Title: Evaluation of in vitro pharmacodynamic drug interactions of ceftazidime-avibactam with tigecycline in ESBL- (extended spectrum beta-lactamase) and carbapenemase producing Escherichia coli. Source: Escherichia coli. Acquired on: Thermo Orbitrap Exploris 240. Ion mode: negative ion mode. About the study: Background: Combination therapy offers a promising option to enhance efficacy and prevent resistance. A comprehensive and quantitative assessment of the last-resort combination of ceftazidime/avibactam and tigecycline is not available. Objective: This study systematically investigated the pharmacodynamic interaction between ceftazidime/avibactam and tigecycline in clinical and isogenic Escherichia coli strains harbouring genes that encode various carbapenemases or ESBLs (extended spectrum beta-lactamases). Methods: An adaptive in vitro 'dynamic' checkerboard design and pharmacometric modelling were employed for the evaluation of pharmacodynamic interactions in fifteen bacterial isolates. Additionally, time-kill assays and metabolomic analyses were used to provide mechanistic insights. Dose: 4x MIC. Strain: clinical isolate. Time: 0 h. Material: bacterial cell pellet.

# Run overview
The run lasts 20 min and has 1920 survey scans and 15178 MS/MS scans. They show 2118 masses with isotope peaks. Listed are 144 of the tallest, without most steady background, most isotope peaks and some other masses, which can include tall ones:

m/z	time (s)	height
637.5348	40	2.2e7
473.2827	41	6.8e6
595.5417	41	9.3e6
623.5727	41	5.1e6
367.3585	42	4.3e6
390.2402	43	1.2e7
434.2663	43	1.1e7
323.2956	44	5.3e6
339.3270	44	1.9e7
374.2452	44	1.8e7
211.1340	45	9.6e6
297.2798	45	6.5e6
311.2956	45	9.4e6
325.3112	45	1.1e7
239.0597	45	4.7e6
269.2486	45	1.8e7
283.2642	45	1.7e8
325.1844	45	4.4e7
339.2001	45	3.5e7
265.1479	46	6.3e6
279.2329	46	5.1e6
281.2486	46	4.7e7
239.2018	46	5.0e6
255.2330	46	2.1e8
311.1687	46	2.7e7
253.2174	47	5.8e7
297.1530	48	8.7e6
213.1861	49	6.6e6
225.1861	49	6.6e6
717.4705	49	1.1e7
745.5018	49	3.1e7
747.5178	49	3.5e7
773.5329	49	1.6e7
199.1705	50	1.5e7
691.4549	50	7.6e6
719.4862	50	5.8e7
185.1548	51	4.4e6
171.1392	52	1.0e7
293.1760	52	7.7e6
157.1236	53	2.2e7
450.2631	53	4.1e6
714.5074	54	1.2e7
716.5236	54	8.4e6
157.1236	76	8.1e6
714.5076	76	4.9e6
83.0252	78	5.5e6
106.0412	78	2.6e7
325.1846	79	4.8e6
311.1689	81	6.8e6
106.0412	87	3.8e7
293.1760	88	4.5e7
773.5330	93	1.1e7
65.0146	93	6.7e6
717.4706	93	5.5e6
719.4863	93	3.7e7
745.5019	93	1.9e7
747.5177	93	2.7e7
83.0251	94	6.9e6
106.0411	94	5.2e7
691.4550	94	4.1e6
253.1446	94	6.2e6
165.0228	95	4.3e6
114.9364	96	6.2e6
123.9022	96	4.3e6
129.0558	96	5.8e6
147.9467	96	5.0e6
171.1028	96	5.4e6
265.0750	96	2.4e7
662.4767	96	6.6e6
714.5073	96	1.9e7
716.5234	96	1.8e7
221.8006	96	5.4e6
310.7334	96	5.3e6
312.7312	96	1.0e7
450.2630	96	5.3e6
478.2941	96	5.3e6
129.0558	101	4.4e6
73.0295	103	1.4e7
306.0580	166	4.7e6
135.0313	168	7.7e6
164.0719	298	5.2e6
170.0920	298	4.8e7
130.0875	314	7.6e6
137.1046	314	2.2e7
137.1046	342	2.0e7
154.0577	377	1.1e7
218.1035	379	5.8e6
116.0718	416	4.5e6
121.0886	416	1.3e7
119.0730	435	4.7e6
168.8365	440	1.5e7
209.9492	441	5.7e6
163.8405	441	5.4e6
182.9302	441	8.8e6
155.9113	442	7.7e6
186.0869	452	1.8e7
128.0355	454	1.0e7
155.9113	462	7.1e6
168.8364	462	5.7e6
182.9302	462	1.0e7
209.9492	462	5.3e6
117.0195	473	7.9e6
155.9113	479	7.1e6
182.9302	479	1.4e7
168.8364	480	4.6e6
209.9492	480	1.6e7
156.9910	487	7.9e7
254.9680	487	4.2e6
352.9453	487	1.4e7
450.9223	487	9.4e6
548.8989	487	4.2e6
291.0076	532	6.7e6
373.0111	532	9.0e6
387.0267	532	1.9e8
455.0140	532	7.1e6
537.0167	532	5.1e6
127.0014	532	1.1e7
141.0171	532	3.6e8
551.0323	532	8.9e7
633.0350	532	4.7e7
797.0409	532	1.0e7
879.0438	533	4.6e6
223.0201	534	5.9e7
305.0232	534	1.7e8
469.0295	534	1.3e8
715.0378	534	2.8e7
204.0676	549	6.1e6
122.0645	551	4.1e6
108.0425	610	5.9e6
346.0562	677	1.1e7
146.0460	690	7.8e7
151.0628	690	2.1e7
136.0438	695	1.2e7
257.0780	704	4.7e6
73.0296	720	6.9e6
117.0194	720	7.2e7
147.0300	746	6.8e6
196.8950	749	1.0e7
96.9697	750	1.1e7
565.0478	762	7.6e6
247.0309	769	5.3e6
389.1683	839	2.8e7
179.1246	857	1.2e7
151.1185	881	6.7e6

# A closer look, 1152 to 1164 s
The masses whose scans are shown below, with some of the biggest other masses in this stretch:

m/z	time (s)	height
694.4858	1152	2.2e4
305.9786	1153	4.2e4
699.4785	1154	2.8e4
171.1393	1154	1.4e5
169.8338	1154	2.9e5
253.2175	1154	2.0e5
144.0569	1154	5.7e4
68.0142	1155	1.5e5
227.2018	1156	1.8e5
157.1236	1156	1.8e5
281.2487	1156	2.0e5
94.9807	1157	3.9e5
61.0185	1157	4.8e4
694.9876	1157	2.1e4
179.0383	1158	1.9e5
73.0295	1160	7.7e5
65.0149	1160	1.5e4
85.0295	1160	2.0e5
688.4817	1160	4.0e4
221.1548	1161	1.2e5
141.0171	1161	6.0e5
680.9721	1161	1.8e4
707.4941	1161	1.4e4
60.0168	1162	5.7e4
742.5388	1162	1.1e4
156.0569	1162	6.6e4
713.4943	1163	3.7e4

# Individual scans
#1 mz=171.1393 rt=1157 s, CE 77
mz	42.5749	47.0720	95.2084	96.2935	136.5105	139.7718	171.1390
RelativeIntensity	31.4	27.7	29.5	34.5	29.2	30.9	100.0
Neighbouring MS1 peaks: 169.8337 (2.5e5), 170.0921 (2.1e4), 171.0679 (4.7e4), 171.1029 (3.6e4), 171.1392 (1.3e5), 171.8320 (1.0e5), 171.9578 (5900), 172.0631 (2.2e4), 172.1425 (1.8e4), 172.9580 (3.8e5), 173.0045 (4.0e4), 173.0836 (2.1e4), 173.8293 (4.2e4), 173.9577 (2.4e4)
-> Ion formula C10H19O2-; adduct and structure open. This scan alone may not settle the call. Some main peaks are unassigned, so the spectrum may be mixed.

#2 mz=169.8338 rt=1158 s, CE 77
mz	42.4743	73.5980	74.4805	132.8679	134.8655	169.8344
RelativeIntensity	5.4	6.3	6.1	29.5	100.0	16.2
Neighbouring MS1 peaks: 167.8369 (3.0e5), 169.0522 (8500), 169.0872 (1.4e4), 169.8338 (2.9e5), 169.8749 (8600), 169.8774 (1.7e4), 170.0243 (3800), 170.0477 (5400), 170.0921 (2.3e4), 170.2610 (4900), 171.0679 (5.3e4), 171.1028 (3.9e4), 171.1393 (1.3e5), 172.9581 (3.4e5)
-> Likely inorganic or metal-containing ion. This scan alone may not settle the call. (p = 0.78)

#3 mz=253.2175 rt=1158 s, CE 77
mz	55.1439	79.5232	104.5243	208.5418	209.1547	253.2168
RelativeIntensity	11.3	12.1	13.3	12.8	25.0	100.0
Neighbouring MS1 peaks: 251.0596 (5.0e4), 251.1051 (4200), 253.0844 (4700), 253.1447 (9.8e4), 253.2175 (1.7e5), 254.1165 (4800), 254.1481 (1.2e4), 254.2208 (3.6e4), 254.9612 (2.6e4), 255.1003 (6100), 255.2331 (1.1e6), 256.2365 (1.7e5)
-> Ion formula C16H29O2-; adduct and structure open. This scan alone may not settle the call.

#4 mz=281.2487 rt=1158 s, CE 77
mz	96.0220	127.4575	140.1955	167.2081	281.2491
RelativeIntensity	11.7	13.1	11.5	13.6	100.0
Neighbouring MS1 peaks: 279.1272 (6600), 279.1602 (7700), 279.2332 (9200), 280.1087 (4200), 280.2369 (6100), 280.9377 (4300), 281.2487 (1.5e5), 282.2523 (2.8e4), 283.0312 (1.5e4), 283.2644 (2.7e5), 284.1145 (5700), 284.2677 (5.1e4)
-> Ion formula C18H33O2-; adduct and structure open. This scan alone may not settle the call.

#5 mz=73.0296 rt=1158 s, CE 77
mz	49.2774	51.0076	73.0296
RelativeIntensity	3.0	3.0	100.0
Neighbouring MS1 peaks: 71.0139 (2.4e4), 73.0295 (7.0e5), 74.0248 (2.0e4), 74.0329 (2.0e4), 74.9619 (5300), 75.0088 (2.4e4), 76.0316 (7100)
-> Best ion formula, uncertain: C3H5O2-. This scan alone may not settle the call.

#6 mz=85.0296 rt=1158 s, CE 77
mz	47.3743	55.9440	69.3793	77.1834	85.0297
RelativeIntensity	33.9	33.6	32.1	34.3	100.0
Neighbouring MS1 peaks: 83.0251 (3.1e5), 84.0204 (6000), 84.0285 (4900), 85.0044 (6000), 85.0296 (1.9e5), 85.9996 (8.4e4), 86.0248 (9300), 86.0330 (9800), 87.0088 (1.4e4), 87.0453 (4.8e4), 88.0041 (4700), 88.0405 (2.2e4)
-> Best ion formula, uncertain: C4H5O2-. This scan alone may not settle the call. Some main peaks are unassigned, so the spectrum may be mixed.

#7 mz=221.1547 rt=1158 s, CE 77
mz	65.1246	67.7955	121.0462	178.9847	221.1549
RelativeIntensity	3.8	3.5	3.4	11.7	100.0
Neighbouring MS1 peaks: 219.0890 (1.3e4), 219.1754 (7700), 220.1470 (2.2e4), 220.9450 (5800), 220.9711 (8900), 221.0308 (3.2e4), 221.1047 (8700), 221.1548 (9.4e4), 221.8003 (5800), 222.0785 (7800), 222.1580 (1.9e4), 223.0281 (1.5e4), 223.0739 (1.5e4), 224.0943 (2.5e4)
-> Ion formula C14H21O2-; adduct and structure open. This scan alone may not settle the call.

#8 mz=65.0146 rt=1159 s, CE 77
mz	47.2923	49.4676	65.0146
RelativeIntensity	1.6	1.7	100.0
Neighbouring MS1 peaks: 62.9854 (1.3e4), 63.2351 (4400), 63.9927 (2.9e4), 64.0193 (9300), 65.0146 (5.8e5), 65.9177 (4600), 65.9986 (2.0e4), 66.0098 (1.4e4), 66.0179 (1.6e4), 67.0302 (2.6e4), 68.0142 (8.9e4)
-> Ion formula C3HN2-; adduct and structure open. This scan alone may not settle the call.

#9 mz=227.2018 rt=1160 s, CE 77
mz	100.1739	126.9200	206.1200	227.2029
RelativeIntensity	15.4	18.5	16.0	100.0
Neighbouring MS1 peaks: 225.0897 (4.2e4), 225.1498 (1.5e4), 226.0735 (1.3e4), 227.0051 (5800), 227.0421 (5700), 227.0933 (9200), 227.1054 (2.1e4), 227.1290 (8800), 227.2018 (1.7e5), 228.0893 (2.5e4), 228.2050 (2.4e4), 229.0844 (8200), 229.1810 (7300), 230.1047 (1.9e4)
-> Best ion formula, uncertain: C14H27O2-. This scan alone may not settle the call.

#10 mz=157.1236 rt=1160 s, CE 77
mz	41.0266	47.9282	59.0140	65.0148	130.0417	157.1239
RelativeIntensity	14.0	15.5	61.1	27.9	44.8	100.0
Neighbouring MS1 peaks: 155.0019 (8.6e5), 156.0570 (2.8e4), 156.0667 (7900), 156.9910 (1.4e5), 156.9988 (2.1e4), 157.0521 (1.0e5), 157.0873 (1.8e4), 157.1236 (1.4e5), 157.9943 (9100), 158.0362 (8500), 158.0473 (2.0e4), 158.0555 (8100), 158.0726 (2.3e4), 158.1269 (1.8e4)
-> Likely formula C9H18O2 ([M-H]-, ion C9H17O2-). The spectrum may be mixed.

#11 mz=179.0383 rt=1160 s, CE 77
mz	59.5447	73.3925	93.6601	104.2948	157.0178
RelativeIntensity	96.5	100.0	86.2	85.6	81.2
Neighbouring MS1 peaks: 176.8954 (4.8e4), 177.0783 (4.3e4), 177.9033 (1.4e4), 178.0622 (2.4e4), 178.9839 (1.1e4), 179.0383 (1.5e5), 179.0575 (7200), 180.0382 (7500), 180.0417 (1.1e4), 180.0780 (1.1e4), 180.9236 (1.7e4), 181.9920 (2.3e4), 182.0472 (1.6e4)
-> Best ion formula, uncertain: C6H11O4S-. This scan alone may not settle the call. Some main peaks are unassigned, so the spectrum may be mixed.

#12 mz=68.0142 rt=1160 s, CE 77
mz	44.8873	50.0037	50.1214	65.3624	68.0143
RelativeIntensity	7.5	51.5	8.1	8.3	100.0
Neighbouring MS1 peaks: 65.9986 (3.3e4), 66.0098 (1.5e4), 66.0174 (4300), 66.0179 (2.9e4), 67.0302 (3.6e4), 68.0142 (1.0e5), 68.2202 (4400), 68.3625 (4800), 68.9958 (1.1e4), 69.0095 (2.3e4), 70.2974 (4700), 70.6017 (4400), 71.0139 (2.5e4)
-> Likely formula C3H3NO ([M-H]-, ion C3H2NO-). This scan alone may not settle the call. (p = 0.84).
Assigned peaks:
68.0143: precursor
50.0037: C3N-

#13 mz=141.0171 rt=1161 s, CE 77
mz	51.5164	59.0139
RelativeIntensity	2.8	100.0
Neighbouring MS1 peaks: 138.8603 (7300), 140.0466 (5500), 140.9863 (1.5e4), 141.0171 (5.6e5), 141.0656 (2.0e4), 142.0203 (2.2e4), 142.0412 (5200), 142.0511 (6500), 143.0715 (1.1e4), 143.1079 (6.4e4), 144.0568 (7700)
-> Best ion formula, uncertain: C4H6NaO4-. Another ion of the same compound would help confirm this. (p = 0.86).
Assigned peaks:
59.0139: C2H3O2-

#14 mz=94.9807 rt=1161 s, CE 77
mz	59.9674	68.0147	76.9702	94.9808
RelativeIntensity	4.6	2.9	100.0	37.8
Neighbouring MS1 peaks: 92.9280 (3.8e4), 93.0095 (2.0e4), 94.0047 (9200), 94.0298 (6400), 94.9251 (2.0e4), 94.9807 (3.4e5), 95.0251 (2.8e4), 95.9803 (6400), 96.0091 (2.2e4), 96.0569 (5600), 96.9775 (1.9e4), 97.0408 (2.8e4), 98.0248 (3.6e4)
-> Likely formula CH4O3S ([M-H]-, ion CH3O3S-). This scan alone may not settle the call. (p = 0.71).
Candidates for CH4O3S [M-H]-, with the chance of each:
Methanesulfonic acid, CS(=O)(=O)O: 29%
C=S(=O)(O)O: 5%
hydroxymethanesulfinic acid, O=S(O)CO: 3%
something else: 63%
Assigned peaks:
94.9808: precursor
76.9702: CHO2S-

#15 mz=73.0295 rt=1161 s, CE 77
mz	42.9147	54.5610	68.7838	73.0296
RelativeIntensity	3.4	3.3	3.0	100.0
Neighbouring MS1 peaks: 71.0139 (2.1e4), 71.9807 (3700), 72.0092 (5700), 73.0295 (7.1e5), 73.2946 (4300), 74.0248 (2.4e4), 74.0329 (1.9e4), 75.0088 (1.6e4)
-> Ion formula C3H5O2-; adduct and structure open. This scan alone may not settle the call.

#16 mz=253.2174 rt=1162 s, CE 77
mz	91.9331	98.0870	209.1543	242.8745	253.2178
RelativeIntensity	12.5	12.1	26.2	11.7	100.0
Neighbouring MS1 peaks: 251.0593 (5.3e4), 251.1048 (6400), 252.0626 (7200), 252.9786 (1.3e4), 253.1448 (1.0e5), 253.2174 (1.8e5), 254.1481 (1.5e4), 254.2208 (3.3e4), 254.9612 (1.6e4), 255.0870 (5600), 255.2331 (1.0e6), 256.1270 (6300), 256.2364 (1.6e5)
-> Likely formula C16H30O2 ([M-H]-, ion C16H29O2-).

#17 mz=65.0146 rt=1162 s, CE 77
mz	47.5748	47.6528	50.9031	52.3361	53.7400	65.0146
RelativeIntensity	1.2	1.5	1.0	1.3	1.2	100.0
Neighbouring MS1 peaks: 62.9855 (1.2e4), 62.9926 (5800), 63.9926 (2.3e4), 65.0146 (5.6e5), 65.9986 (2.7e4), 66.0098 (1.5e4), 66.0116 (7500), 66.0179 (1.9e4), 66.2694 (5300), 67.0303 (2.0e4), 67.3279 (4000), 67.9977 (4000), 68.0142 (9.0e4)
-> Ion formula C3HN2-; adduct and structure open. This scan alone may not settle the call.

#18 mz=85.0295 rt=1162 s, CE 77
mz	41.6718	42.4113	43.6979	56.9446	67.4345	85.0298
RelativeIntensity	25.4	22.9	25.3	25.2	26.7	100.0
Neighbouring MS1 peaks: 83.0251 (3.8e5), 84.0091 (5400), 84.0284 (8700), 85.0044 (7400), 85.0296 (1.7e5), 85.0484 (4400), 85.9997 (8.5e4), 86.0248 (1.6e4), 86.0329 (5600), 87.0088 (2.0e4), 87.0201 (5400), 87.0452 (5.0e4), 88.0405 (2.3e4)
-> Best ion formula, uncertain: C4H5O2-. This scan alone may not settle the call. Some main peaks are unassigned, so the spectrum may be mixed.

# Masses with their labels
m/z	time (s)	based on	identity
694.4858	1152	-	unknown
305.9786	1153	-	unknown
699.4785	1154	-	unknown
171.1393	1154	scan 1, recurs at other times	probably C10H19O2- (the spectrum may be mixed) (perhaps background, or a peak's tail)
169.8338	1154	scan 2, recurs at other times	probably an inorganic or metal-containing ion (perhaps background, or a peak's tail)
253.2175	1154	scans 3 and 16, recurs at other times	probably C16H30O2 [M-H]- (perhaps background, or a peak's tail)
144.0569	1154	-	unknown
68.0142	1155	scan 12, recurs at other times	probably C3H3NO [M-H]- (perhaps background, or a peak's tail)
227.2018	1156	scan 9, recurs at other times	tentatively C14H27O2- (perhaps background, or a peak's tail)
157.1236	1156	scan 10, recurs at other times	probably C9H18O2 [M-H]- (the spectrum may be mixed) (perhaps background, or a peak's tail)
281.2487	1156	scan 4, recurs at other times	probably C18H33O2- (perhaps background, or a peak's tail)
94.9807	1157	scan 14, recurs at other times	probably CH4O3S [M-H]- (perhaps background, or a peak's tail)
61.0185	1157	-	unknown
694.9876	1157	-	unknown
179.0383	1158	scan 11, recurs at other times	tentatively C6H11O4S- (the spectrum may be mixed) (perhaps background, or a peak's tail)
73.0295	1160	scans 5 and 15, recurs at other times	tentatively C3H5O2- (perhaps background, or a peak's tail)
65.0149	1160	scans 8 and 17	probably C3HN2-
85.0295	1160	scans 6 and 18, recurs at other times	tentatively C4H5O2- (the spectrum may be mixed) (perhaps background, or a peak's tail)
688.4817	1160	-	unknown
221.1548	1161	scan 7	probably C14H21O2-
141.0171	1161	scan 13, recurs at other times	tentatively C4H6NaO4- (perhaps background, or a peak's tail)
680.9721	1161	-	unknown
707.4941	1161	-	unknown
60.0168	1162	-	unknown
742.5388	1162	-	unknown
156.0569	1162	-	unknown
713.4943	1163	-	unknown